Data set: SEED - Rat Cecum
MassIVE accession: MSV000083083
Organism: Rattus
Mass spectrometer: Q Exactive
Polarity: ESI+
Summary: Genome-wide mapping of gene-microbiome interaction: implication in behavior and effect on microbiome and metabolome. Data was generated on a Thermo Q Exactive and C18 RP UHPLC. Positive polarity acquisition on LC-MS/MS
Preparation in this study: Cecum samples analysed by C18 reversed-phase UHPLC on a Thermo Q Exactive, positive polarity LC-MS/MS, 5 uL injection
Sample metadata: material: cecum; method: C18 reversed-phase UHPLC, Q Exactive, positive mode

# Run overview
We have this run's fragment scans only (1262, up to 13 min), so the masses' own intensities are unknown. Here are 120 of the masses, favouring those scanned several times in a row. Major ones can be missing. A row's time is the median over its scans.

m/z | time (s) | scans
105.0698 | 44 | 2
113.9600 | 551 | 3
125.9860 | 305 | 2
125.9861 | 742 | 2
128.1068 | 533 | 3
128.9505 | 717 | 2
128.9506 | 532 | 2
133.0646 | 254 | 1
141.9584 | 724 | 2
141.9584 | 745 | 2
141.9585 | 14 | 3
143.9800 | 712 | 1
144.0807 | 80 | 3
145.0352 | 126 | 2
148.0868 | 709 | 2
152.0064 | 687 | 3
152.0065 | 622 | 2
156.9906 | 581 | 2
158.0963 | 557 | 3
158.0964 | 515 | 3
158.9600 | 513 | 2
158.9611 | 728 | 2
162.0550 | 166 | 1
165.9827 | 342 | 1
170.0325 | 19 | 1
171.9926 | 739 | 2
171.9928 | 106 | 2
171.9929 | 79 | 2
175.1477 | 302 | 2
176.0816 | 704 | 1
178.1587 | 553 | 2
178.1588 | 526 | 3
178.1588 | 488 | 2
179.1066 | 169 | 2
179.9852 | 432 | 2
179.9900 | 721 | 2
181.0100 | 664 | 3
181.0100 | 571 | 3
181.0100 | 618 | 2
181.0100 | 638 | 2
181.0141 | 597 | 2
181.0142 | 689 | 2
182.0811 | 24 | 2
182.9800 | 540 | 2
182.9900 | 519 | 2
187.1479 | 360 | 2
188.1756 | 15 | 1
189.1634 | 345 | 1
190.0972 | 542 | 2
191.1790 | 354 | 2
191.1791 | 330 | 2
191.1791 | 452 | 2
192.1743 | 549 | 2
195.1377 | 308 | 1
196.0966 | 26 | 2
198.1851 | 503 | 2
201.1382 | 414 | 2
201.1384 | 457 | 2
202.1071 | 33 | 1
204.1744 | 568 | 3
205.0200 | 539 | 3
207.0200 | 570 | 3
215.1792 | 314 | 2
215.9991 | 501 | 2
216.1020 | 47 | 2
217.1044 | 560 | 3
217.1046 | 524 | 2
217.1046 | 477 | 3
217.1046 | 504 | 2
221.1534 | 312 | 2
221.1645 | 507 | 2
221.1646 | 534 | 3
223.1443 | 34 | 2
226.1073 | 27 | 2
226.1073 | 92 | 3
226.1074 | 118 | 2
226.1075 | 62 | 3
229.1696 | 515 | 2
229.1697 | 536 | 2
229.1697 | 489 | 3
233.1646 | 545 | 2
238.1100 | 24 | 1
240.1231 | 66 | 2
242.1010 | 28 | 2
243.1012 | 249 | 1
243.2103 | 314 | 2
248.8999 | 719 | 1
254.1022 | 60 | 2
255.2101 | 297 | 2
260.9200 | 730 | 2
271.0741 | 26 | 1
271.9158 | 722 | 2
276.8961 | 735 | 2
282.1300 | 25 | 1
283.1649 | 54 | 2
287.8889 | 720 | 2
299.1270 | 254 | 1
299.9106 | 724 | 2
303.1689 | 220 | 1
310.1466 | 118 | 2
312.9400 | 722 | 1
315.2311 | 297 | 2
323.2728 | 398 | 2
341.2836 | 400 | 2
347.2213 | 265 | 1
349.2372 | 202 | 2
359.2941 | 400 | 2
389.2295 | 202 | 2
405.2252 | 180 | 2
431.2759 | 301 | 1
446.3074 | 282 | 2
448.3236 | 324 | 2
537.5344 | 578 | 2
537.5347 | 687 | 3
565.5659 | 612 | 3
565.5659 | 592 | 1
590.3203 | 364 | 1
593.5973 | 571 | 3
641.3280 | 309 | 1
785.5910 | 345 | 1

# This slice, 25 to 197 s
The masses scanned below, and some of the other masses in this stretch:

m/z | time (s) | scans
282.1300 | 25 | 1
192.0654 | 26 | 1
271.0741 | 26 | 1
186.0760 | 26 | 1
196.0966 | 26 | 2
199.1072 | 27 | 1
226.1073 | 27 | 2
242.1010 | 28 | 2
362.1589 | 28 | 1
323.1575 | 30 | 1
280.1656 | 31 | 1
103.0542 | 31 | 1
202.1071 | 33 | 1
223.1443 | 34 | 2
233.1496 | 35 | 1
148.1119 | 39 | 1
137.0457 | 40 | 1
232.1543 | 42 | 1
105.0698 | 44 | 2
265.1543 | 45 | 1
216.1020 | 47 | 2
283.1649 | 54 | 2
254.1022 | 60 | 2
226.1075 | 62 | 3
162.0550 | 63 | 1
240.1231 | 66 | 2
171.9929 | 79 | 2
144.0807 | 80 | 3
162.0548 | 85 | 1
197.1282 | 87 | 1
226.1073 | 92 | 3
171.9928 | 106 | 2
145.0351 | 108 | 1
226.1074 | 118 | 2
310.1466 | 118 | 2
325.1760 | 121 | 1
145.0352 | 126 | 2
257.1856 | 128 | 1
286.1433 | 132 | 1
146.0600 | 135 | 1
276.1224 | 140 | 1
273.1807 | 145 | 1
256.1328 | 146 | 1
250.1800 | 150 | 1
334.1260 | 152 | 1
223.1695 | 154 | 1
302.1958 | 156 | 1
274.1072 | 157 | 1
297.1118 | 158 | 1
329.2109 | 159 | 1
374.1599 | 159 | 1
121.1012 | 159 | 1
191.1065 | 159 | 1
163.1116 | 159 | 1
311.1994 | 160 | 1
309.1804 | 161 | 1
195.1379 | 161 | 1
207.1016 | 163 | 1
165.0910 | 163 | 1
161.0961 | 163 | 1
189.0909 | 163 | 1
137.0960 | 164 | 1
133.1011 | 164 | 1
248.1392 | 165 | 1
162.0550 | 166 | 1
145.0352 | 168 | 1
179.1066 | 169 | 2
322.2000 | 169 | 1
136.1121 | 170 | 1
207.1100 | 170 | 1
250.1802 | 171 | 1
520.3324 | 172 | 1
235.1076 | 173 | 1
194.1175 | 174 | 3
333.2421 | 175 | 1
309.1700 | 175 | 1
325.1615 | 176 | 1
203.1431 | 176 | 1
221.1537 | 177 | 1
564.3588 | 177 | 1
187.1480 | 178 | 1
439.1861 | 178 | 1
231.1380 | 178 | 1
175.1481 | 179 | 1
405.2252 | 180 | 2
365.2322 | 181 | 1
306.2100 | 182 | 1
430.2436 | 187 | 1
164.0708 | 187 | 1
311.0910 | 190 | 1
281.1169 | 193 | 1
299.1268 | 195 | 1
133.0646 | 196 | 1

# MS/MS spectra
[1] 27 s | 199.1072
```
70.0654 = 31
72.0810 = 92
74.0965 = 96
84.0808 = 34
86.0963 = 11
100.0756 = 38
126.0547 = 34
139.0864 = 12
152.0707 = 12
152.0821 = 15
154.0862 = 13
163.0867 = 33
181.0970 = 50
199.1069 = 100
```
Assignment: The ion is C9H15N2O3+.
Assigned peaks: 199.1069: C9H15N2O3+ precursor | 181.0970: C9H13N2O2+ (loss of H2O) | 163.0867: C9H11N2O+ (loss of 2 H2O) | 154.0862: C8H12NO2+ (loss of CH3NO) | 152.0707: C8H10NO2+ (loss of CH5NO) | 139.0864: C7H11N2O+ (loss of C2H4O2) | 126.0547: C6H8NO2+ (loss of C3H7NO) | 100.0756: C5H10NO+ (loss of C4H5NO2) | 86.0963: C5H12N+ (loss of C4H3NO3) | 84.0808: C5H10N+ (loss of C4H5NO3) | 74.0965: C4H12N+ (loss of C5H3NO3) | 72.0810: C4H10N+ (loss of C5H5NO3) | 70.0654: C4H8N+ (loss of C5H7NO3)

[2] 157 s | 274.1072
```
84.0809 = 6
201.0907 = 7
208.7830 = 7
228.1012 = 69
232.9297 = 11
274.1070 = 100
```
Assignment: Ion formula probably C15H16NO4+.
Assigned peaks: 274.1070: C15H16NO4+ precursor | 228.1012: C14H14NO2+ (loss of CH2O2) | 201.0907: C13H13O2+ (loss of C2H3NO2) | 84.0809: C5H10N+ (loss of C10H6O4)

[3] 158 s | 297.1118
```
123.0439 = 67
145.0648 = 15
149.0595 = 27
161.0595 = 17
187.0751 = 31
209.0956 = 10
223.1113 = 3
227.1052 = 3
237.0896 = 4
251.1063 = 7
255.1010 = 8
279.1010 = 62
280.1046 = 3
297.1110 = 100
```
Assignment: The ion is C18H17O4+.
Assigned peaks: 297.1110: C18H17O4+ precursor | 279.1010: C18H15O3+ (loss of H2O) | 255.1010: C16H15O3+ (loss of C2H2O) | 251.1063: C17H15O2+ (loss of CH2O2) | 223.1113: C16H15O+ (loss of C2H2O3) | 209.0956: C15H13O+ (loss of C3H4O3) | 187.0751: C12H11O2+ (loss of C6H6O2) | 161.0595: C10H9O2+ (loss of C8H8O2) | 149.0595: C9H9O2+ (loss of C9H8O2) | 145.0648: C10H9O+ (loss of C8H8O3) | 123.0439: C7H7O2+ (loss of C11H10O2)

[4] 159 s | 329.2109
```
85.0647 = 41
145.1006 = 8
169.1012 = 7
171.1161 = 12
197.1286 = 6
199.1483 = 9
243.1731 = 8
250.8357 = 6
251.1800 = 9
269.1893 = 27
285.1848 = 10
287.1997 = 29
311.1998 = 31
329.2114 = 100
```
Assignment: The ion is C21H29O3+.
Assigned peaks: 329.2114: C21H29O3+ precursor | 311.1998: C21H27O2+ (loss of H2O) | 287.1997: C19H27O2+ (loss of C2H2O) | 285.1848: C19H25O2+ (loss of C2H4O) | 269.1893: C19H25O+ (loss of C2H4O2) | 251.1800: C19H23+ (loss of C2H6O3) | 243.1731: C17H23O+ (loss of C4H6O2) | 199.1483: C15H19+ (loss of C6H10O3) | 171.1161: C13H15+ (loss of C8H14O3) | 169.1012: C13H13+ (loss of C8H16O3) | 145.1006: C11H13+ (loss of C10H16O3) | 85.0647: C5H9O+

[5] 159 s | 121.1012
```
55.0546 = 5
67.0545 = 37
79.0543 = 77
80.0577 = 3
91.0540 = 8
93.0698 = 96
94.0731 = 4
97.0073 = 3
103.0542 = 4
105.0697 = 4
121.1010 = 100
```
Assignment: The ion is C9H13+.
Assigned peaks: 121.1010: C9H13+ precursor | 93.0698: C7H9+ (loss of C2H4) | 91.0540: C7H7+ (loss of C2H6) | 79.0543: C6H7+ (loss of C3H6) | 67.0545: C5H7+ (loss of C4H6) | 55.0546: C4H7+ (loss of C5H6)

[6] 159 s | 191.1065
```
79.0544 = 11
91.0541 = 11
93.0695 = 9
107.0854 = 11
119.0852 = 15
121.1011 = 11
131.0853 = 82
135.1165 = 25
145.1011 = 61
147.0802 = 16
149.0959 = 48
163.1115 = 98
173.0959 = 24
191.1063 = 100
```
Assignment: The ion is C12H15O2+.
Assigned peaks: 191.1063: C12H15O2+ precursor | 173.0959: C12H13O+ (loss of H2O) | 163.1115: C11H15O+ (loss of CO) | 149.0959: C10H13O+ (loss of C2H2O) | 147.0802: C10H11O+ (loss of C2H4O) | 145.1011: C11H13+ (loss of CH2O2) | 135.1165: C10H15+ (loss of C2O2) | 131.0853: C10H11+ (loss of C2H4O2) | 121.1011: C9H13+ (loss of C3H2O2) | 119.0852: C9H11+ (loss of C3H4O2) | 107.0854: C8H11+ (loss of C4H4O2) | 93.0695: C7H9+ (loss of C5H6O2) | 91.0541: C7H7+ (loss of C5H8O2) | 79.0544: C6H7+ (loss of C6H8O2)

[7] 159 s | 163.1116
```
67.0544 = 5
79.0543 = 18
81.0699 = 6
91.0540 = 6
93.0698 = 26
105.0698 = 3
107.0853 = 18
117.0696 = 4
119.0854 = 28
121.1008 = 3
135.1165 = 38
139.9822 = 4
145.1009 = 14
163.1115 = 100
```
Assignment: The ion is C11H15O+.
Assigned peaks: 163.1115: C11H15O+ precursor | 145.1009: C11H13+ (loss of H2O) | 135.1165: C10H15+ (loss of CO) | 121.1008: C9H13+ (loss of C2H2O) | 119.0854: C9H11+ (loss of C2H4O) | 117.0696: C9H9+ (loss of C2H6O) | 107.0853: C8H11+ (loss of C3H4O) | 105.0698: C8H9+ (loss of C3H6O) | 93.0698: C7H9+ (loss of C4H6O) | 91.0540: C7H7+ (loss of C4H8O) | 81.0699: C6H9+ (loss of C5H6O) | 79.0543: C6H7+ (loss of C5H8O) | 67.0544: C5H7+ (loss of C6H8O)

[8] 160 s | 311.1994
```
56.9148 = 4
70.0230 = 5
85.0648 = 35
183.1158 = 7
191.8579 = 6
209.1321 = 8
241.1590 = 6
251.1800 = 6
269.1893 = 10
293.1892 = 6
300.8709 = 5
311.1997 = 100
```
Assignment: The ion is C21H27O2+.
Assigned peaks: 311.1997: C21H27O2+ precursor | 293.1892: C21H25O+ (loss of H2O) | 269.1893: C19H25O+ (loss of C2H2O) | 251.1800: C19H23+ (loss of C2H4O2) | 241.1590: C17H21O+ (loss of C4H6O) | 209.1321: C16H17+ (loss of C5H10O2) | 183.1158: C14H15+ (loss of C7H12O2) | 85.0648: C5H9O+

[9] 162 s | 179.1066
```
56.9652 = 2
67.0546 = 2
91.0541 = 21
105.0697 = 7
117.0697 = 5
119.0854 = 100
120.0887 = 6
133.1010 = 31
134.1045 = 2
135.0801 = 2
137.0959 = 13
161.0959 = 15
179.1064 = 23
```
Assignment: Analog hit: 3-hydroxy-4,6-nonadienoic acid | CCC=CC=CC(O)CC(=O)O | [M+H-H2O]+ | delta +26.0157 | +C2H2. That gives C11H15O2+. Most simply C2H2 more (two carbons and a double bond), position undetermined. The formula is firmer than the structure.
Assigned peaks: 179.1064: C11H15O2+ precursor | 161.0959: C11H13O+ (loss of H2O) | 137.0959: C9H13O+ (loss of C2H2O) | 135.0801: C9H11O+ (loss of C2H4O) | 133.1010: C10H13+ (loss of CH2O2) | 119.0854: C9H11+ (loss of C2H4O2) | 117.0697: C9H9+ (loss of C2H6O2) | 105.0697: C8H9+ (loss of C3H6O2) | 91.0541: C7H7+ (loss of C4H8O2) | 67.0546: C5H7+ (loss of C6H8O2)

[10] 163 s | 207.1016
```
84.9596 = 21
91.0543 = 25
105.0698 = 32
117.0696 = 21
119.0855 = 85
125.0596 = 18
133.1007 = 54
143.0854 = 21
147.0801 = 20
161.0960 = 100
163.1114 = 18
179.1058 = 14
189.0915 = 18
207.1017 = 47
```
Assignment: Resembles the [M+H]+ spectrum of 2-Methyl-3-methoxy-4-phenylbutyric acid (COC(Cc1ccccc1)C(C)C(=O)O, m/z 209.1172); the precursor differs by -H2. Likely C12H14O3, observed as [M+H]+. The scaffold is a hypothesis.
Assigned peaks: 207.1017: C12H15O3+ precursor | 189.0915: C12H13O2+ (loss of H2O) | 179.1058: C11H15O2+ (loss of CO) | 163.1114: C11H15O+ (loss of CO2) | 161.0960: C11H13O+ (loss of CH2O2) | 147.0801: C10H11O+ (loss of C2H4O2) | 143.0854: C11H11+ (loss of CH2O2 + H2O) | 133.1007: C10H13+ (loss of C2H2O3) | 119.0855: C9H11+ (loss of C3H4O3) | 117.0696: C9H9+ (loss of C3H6O3) | 105.0698: C8H9+ (loss of C4H6O3) | 91.0543: C7H7+ (loss of C5H8O3)

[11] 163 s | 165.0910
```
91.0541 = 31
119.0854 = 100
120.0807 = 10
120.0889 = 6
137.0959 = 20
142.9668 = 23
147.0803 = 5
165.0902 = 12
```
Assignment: The ion is C10H13O2+.
Assigned peaks: 165.0902: C10H13O2+ precursor | 147.0803: C10H11O+ (loss of H2O) | 137.0959: C9H13O+ (loss of CO) | 119.0854: C9H11+ (loss of CH2O2) | 91.0541: C7H7+ (loss of C3H6O2)

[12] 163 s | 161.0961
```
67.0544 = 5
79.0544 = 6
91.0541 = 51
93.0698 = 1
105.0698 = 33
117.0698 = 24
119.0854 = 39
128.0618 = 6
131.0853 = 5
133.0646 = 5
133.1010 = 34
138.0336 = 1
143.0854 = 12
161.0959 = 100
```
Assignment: The ion is C11H13O+.
Assigned peaks: 161.0959: C11H13O+ precursor | 143.0854: C11H11+ (loss of H2O) | 133.1010: C10H13+ (loss of CO) | 133.0646: C9H9O+ (loss of C2H4) | 131.0853: C10H11+ (loss of CH2O) | 128.0618: C10H8+• | 119.0854: C9H11+ (loss of C2H2O) | 117.0698: C9H9+ (loss of C2H4O) | 105.0698: C8H9+ (loss of C3H4O) | 91.0541: C7H7+ (loss of C4H6O) | 79.0544: C6H7+ (loss of C5H6O) | 67.0544: C5H7+ (loss of C6H6O)

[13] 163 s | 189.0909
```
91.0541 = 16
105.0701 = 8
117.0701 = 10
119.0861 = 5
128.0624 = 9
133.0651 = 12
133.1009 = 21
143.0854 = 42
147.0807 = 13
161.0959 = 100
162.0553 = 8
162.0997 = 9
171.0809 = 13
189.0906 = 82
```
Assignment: Comes out with scan 10, and the two masses fit one molecule, C12H14O3, as [M+H]+ there and [M+H-H2O]+ here. The ion is then C12H13O2+.
Assigned peaks: 189.0906: C12H13O2+ precursor | 171.0809: C12H11O+ (loss of H2O) | 161.0959: C11H13O+ (loss of CO) | 147.0807: C10H11O+ (loss of C2H2O) | 143.0854: C11H11+ (loss of CH2O2) | 133.1009: C10H13+ (loss of C2O2) | 133.0651: C9H9O+ (loss of C3H4O) | 119.0861: C9H11+ (loss of C3H2O2) | 117.0701: C9H9+ (loss of C3H4O2) | 105.0701: C8H9+ (loss of C4H4O2) | 91.0541: C7H7+ (loss of C5H6O2)

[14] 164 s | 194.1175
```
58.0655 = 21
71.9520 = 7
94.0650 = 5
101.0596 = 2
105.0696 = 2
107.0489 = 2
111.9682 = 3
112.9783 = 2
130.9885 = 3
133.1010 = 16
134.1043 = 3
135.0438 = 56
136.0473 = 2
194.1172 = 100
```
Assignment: The ion is C11H16NO2+.
Ranked candidates for C11H16NO2 [M]+: 18% (4-carboxyphenyl)methyl-trimethylazanium, C[N+](C)(C)Cc1ccc(C(=O)O)cc1 | 4% (3-carboxyphenyl)methyl-trimethylazanium, C[N+](C)(C)Cc1cccc(C(=O)O)c1 | 78% none of these
Assigned peaks: 194.1172: C11H16NO2+ precursor | 135.0438: C8H7O2+ (loss of C3H9N) | 133.1010: C10H13+ (loss of CH3NO2) | 94.0650: C6H8N+ (loss of C5H8O2) | 58.0655: C3H8N+ (loss of C8H8O2)

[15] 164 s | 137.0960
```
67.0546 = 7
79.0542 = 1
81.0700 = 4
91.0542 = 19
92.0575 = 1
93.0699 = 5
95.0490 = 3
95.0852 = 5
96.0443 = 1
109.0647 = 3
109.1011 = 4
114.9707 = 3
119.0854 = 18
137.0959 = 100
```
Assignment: The ion is C9H13O+.
Assigned peaks: 137.0959: C9H13O+ precursor | 119.0854: C9H11+ (loss of H2O) | 109.1011: C8H13+ (loss of CO) | 109.0647: C7H9O+ (loss of C2H4) | 95.0852: C7H11+ (loss of C2H2O) | 95.0490: C6H7O+ (loss of C3H6) | 93.0699: C7H9+ (loss of C2H4O) | 91.0542: C7H7+ (loss of C2H6O) | 81.0700: C6H9+ (loss of C3H4O) | 79.0542: C6H7+ (loss of C3H6O) | 67.0546: C5H7+ (loss of C4H6O)

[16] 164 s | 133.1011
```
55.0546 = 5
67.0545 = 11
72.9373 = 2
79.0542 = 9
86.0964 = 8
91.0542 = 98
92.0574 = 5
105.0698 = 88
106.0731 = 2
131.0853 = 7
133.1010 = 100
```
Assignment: The ion is C10H13+.
Assigned peaks: 133.1010: C10H13+ precursor | 105.0698: C8H9+ (loss of C2H4) | 91.0542: C7H7+ (loss of C3H6) | 79.0542: C6H7+ (loss of C4H6) | 67.0545: C5H7+ (loss of C5H6) | 55.0546: C4H7+ (loss of C6H6)

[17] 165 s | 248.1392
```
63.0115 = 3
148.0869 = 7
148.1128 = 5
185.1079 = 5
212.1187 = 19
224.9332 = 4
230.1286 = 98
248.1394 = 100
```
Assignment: Likely formula C13H17N3O2 ([M+H]+, ion C13H18N3O2+).
Ranked candidates for C13H17N3O2 [M+H]+: 6% OC12ONC(c3ccccn3)C1N1CCC2CC1 | 4% 5-[(3-cyano-4,6-dimethyl-2-pyridinyl)amino]pentanoic acid, Cc1cc(C)c(C#N)c(NCCCCC(=O)O)n1 | 90% none of these
Assigned peaks: 248.1394: C13H18N3O2+ precursor | 230.1286: C13H16N3O+ (loss of H2O) | 212.1187: C13H14N3+ (loss of 2 H2O) | 185.1079: C12H13N2+ (loss of CH5NO2) | 148.1128: C10H14N+ (loss of C3H4N2O2) | 148.0869: C8H10N3+ (loss of C5H8O2)

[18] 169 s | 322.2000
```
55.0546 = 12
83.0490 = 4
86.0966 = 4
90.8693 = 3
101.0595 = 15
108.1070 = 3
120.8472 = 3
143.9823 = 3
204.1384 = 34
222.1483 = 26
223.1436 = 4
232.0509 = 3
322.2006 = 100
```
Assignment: The ion is C18H28NO4+.
Assigned peaks: 322.2006: C18H28NO4+ precursor | 222.1483: C13H20NO2+ (loss of C5H8O2) | 204.1384: C13H18NO+ (loss of C5H10O3) | 101.0595: C5H9O2+ | 86.0966: C5H12N+ | 83.0490: C5H7O+ | 55.0546: C4H7+

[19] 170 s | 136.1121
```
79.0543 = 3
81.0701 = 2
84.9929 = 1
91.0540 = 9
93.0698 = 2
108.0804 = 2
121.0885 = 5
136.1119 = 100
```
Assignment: The ion is C9H14N+.
Assigned peaks: 136.1119: C9H14N+ precursor | 121.0885: C8H11N+• | 108.0804: C7H10N+ (loss of C2H4) | 93.0698: C7H9+ (loss of C2H5N) | 91.0540: C7H7+ (loss of C2H7N) | 81.0701: C6H9+ (loss of C3H5N) | 79.0543: C6H7+ (loss of C3H7N)

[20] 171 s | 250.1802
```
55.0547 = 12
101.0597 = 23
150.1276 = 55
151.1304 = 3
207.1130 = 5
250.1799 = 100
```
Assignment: The ion is C15H24NO2+.
Assigned peaks: 250.1799: C15H24NO2+ precursor | 150.1276: C10H16N+ (loss of C5H8O2) | 101.0597: C5H9O2+ (loss of C10H15N) | 55.0547: C4H7+ (loss of C11H17NO2)

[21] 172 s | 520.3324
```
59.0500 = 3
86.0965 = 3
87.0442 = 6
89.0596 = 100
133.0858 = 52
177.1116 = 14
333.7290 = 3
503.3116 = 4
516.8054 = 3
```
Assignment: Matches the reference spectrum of undecaethylene glycol. Formula C22H46O12, ion [M+NH4]+, structure OCCOCCOCCOCCOCCOCCOCCOCCOCCOCCOCCO. Class: Organooxygen compounds.
Assigned peaks: 177.1116: C8H17O4+ | 133.0858: C6H13O3+ | 89.0596: C4H9O2+ | 87.0442: C4H7O2+

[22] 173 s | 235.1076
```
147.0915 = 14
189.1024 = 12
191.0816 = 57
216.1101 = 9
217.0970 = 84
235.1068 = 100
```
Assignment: Likely formula C12H14N2O3 ([M+H]+, ion C12H15N2O3+).
Ranked candidates for C12H14N2O3 [M+H]+: 12% 4-(2-hydroxyethyl)-6,7-dimethyl-1H-quinoxaline-2,3-dione, Cc1cc2[nH]c(=O)c(=O)n(CCO)c2cc1C | 88% none of these
Assigned peaks: 235.1068: C12H15N2O3+ precursor | 217.0970: C12H13N2O2+ (loss of H2O) | 191.0816: C10H11N2O2+ (loss of C2H4O) | 189.1024: C11H13N2O+ (loss of CH2O2) | 147.0915: C9H11N2+ (loss of C3H4O3)

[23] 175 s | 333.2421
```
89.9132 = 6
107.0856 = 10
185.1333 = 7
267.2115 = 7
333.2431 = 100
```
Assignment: The ion is C21H33O3+.
Ranked candidates for C21H32O3 [M+H]+: 24% C=CC1(C)C=C2C(O)CC3C(C)(C(=O)OC)CCCC3(C)C2CC1 | 9% CC12CCC3C(CCC4=CC(OCCO)CCC43C)C1CCC2=O | 5% CCCCC12C=CC3(CCCC3C(=O)CCC1)CC2C(=O)OCC | 62% none of these
Assigned peaks: 333.2431: C21H33O3+ precursor | 267.2115: C20H27+ | 107.0856: C8H11+

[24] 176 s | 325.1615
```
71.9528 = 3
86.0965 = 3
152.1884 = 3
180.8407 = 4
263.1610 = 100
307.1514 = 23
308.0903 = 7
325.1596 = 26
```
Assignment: The ion is C15H26NaO6+.
Assigned peaks: 325.1596: C15H26NaO6+ precursor | 307.1514: C15H24NaO5+ (loss of H2O) | 263.1610: C14H24NaO3+ (loss of CH2O3)

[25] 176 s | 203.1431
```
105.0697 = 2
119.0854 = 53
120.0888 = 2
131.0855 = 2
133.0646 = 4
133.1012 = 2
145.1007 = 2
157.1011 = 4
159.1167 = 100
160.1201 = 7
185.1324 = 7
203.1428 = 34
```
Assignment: The ion is C14H19O+. Possibly formed in the source.
Assigned peaks: 203.1428: C14H19O+ precursor | 185.1324: C14H17+ (loss of H2O) | 159.1167: C12H15+ (loss of C2H4O) | 157.1011: C12H13+ (loss of C2H6O) | 119.0854: C9H11+ (loss of C5H8O)

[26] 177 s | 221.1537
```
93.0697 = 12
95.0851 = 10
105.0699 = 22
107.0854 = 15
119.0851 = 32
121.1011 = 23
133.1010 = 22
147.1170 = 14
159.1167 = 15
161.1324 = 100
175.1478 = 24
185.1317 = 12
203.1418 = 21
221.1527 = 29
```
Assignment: The ion is C14H21O2+.
Assigned peaks: 221.1527: C14H21O2+ precursor | 185.1317: C14H17+ (loss of 2 H2O) | 175.1478: C13H19+ (loss of CH2O2) | 161.1324: C12H17+ (loss of C2H4O2) | 159.1167: C12H15+ (loss of C2H6O2) | 147.1170: C11H15+ (loss of C3H6O2) | 133.1010: C10H13+ (loss of C4H8O2) | 121.1011: C9H13+ (loss of C5H8O2) | 119.0851: C9H11+ (loss of C5H10O2) | 107.0854: C8H11+ (loss of C6H10O2) | 105.0699: C8H9+ (loss of C6H12O2) | 95.0851: C7H11+ (loss of C7H10O2) | 93.0697: C7H9+ (loss of C7H12O2)

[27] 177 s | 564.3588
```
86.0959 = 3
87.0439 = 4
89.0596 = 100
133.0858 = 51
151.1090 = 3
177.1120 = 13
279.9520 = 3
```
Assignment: dodecaethylene glycol, OCCOCCOCCOCCOCCOCCOCCOCCOCCOCCOCCOCCO; C24H50O13, [M+NH4]+. No standard was run. Likely class: Organooxygen compounds.
Ranked candidates for C24H50O13 [M+NH4]+: 96% dodecaethylene glycol, OCCOCCOCCOCCOCCOCCOCCOCCOCCOCCOCCOCCO | 4% none of these
Assigned peaks: 177.1120: C8H17O4+ | 133.0858: C6H13O3+ | 89.0596: C4H9O2+

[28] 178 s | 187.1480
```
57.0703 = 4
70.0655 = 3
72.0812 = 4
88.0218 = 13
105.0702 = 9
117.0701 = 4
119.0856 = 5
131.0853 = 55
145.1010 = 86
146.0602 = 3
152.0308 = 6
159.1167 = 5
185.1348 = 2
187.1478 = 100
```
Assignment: The ion is C14H19+.
Assigned peaks: 187.1478: C14H19+ precursor | 159.1167: C12H15+ (loss of C2H4) | 145.1010: C11H13+ (loss of C3H6) | 131.0853: C10H11+ (loss of C4H8) | 119.0856: C9H11+ (loss of C5H8) | 117.0701: C9H9+ (loss of C5H10) | 105.0702: C8H9+ (loss of C6H10) | 57.0703: C4H9+ (loss of C10H10)

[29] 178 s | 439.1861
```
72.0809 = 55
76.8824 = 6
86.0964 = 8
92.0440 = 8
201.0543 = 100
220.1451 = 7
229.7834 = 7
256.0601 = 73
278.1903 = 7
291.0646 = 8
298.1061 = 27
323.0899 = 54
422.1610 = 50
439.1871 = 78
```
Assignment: Ion formula probably C24H27N2O6+.
Assigned peaks: 439.1871: C24H27N2O6+ precursor | 422.1610: C24H24NO6+ (loss of NH3) | 323.0899: C19H15O5+ (loss of C5H12N2O) | 298.1061: C17H16NO4+ (loss of C7H11NO2) | 291.0646: C18H11O4+ (loss of C6H16N2O2) | 278.1903: C20H24N+ (loss of C4H3NO6) | 256.0601: C14H10NO4+ (loss of C10H17NO2) | 201.0543: C12H9O3+ | 86.0964: C5H12N+ | 72.0809: C4H10N+

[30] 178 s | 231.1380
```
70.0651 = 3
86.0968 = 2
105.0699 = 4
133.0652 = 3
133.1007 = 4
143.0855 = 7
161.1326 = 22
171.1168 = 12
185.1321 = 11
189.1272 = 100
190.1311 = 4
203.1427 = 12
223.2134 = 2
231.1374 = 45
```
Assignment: The ion is C15H19O2+.
Assigned peaks: 231.1374: C15H19O2+ precursor | 203.1427: C14H19O+ (loss of CO) | 189.1272: C13H17O+ (loss of C2H2O) | 185.1321: C14H17+ (loss of CH2O2) | 171.1168: C13H15+ (loss of C2H4O2) | 161.1326: C12H17+ (loss of C3H2O2) | 143.0855: C11H11+ (loss of C4H8O2)

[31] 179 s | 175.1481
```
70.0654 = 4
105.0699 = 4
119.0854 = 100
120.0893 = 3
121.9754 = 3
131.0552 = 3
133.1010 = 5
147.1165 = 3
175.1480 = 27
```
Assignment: The ion is C13H19+.
Assigned peaks: 175.1480: C13H19+ precursor | 133.1010: C10H13+ (loss of C3H6) | 119.0854: C9H11+ (loss of C4H8) | 105.0699: C8H9+ (loss of C5H10)

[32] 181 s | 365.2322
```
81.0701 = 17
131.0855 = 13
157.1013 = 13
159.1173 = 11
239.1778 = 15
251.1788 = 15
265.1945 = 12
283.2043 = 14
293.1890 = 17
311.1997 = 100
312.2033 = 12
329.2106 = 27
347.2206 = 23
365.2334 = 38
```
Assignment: Level 3: related to the [M+H]+ ion of a known compound, CC(CCC(=O)O)C1CCC2C3C(=O)C(O)C4CC(O)CCC4(C)C3CCC12C, with -C3H6 (-42.0470 Da). Likely C21H32O5, observed as [M+H]+. Treat the relationship as a lead only.
Assigned peaks: 365.2334: C21H33O5+ precursor | 347.2206: C21H31O4+ (loss of H2O) | 329.2106: C21H29O3+ (loss of 2 H2O) | 311.1997: C21H27O2+ (loss of 3 H2O) | 293.1890: C21H25O+ | 265.1945: C20H25+ | 251.1788: C19H23+ | 159.1173: C12H15+ | 157.1013: C12H13+ | 131.0855: C10H11+ | 81.0701: C6H9+

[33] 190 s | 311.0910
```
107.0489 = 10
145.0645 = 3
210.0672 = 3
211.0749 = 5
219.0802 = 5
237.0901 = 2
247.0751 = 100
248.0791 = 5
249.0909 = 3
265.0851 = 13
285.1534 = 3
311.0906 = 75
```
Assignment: The ion is C18H15O5+.
Assigned peaks: 311.0906: C18H15O5+ precursor | 265.0851: C17H13O3+ (loss of CH2O2) | 247.0751: C17H11O2+ (loss of CH2O2 + H2O) | 219.0802: C16H11O+ (loss of C2H4O4) | 211.0749: C14H11O2+ (loss of C4H4O3) | 107.0489: C7H7O+

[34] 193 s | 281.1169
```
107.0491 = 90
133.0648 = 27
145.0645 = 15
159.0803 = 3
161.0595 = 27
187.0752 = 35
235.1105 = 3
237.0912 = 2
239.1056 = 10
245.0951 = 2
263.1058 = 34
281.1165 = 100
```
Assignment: The ion is C18H17O3+.
Assigned peaks: 281.1165: C18H17O3+ precursor | 263.1058: C18H15O2+ (loss of H2O) | 239.1056: C16H15O2+ (loss of C2H2O) | 187.0752: C12H11O2+ (loss of C6H6O) | 161.0595: C10H9O2+ (loss of C8H8O) | 145.0645: C10H9O+ (loss of C8H8O2) | 133.0648: C9H9O+ (loss of C9H8O2) | 107.0491: C7H7O+ (loss of C11H10O2)

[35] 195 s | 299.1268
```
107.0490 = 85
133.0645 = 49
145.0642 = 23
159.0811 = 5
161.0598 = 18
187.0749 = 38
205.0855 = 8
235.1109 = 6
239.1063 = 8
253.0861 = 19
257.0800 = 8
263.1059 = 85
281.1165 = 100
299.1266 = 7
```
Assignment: [M+H]+, C18H18O4, O=C1OCC(Cc2cccc(O)c2)C1Cc1cccc(O)c1, Enterolactone [level 2].
Assigned peaks: 299.1266: C18H19O4+ precursor | 281.1165: C18H17O3+ (loss of H2O) | 263.1059: C18H15O2+ (loss of 2 H2O) | 239.1063: C16H15O2+ (loss of C2H4O2) | 235.1109: C17H15O+ (loss of CH2O2 + H2O) | 205.0855: C12H13O3+ (loss of C6H6O) | 187.0749: C12H11O2+ (loss of C6H8O2) | 161.0598: C10H9O2+ (loss of C8H10O2) | 159.0811: C11H11O+ (loss of C7H8O3) | 145.0642: C10H9O+ (loss of C8H10O3) | 133.0645: C9H9O+ (loss of C9H10O3) | 107.0490: C7H7O+ (loss of C11H12O3)

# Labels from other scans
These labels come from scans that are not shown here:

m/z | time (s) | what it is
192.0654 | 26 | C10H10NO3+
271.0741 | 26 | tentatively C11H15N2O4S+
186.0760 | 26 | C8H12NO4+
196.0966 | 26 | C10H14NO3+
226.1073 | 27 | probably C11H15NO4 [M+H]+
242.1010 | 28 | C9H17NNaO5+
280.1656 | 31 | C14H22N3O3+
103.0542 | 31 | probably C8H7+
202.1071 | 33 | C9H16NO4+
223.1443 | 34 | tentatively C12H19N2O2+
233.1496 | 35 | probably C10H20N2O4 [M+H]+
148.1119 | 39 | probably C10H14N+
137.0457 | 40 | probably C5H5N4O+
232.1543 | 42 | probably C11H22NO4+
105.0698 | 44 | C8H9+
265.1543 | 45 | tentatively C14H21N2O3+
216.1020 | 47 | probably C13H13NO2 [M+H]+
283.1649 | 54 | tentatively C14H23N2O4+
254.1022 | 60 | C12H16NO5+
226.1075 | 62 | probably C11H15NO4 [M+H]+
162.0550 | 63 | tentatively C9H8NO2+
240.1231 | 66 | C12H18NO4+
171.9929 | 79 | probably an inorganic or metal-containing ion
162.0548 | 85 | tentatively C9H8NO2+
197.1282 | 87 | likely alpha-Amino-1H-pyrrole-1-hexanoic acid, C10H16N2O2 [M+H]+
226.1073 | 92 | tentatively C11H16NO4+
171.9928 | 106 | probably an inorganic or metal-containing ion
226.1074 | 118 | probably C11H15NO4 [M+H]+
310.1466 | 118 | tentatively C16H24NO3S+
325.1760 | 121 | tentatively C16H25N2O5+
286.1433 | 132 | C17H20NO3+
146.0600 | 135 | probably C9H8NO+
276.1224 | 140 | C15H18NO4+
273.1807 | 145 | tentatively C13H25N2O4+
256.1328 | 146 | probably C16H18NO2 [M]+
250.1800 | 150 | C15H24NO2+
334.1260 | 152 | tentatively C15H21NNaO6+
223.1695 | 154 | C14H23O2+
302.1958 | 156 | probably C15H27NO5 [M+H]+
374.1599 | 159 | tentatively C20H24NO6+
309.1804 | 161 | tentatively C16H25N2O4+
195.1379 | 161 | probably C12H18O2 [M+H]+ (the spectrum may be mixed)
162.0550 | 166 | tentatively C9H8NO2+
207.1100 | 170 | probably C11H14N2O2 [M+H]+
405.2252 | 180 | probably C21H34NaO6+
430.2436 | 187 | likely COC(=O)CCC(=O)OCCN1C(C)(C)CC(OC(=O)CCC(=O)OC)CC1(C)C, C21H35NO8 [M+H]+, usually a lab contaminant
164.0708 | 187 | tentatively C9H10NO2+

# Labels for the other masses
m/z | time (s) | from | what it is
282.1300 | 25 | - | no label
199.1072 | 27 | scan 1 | C9H15N2O3+
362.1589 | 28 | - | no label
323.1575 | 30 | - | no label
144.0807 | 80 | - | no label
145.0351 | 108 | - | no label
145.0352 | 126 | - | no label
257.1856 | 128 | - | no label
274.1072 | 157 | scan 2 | tentatively C15H16NO4+
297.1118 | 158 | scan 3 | C18H17O4+
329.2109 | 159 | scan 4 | C21H29O3+
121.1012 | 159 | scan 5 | C9H13+
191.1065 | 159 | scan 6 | C12H15O2+
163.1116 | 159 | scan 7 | C11H15O+
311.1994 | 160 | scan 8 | C21H27O2+
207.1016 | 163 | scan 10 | probably C12H14O3 [M+H]+
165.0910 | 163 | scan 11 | C10H13O2+
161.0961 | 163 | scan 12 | C11H13O+
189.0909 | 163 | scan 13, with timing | probably [M+H-H2O]+ of the molecule that gives 207.1016 (C12H14O3)
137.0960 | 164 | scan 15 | C9H13O+
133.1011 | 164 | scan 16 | C10H13+
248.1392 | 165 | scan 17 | probably C13H17N3O2 [M+H]+
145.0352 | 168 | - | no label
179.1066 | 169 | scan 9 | C11H15O2+
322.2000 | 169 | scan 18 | C18H28NO4+
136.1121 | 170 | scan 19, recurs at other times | C9H14N+ (perhaps background, or a peak's tail)
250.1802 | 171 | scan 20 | C15H24NO2+
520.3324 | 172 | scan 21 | putatively undecaethylene glycol, C22H46O12 [M+NH4]+, usually a lab contaminant
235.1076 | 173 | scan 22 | probably C12H14N2O3 [M+H]+
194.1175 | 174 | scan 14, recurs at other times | C11H16NO2+ (perhaps background, or a peak's tail)
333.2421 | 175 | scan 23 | C21H33O3+
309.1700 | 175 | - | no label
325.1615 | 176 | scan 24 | C15H26NaO6+
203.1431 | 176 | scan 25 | C14H19O+
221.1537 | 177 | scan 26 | C14H21O2+
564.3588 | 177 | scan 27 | dodecaethylene glycol, C24H50O13 [M+NH4]+, usually a lab contaminant
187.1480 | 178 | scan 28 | C14H19+
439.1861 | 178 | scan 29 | tentatively C24H27N2O6+
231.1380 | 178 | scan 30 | C15H19O2+
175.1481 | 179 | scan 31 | C13H19+
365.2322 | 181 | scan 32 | probably C21H32O5 [M+H]+
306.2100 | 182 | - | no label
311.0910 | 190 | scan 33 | C18H15O5+
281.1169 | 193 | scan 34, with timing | probably [M+H-H2O]+ of the molecule that gives 299.1268 (putatively Enterolactone)
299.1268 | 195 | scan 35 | putatively Enterolactone, C18H18O4 [M+H]+
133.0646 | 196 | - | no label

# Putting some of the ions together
- At 163 s, 2 masses probably come from one molecule, C12H14O3: 207.1016 [M+H]+ and 189.0909 [M+H-H2O]+.
- At 195 s, 2 masses probably come from one molecule, putatively Enterolactone (C18H18O4): 299.1268 [M+H]+ and 281.1169 [M+H-H2O]+.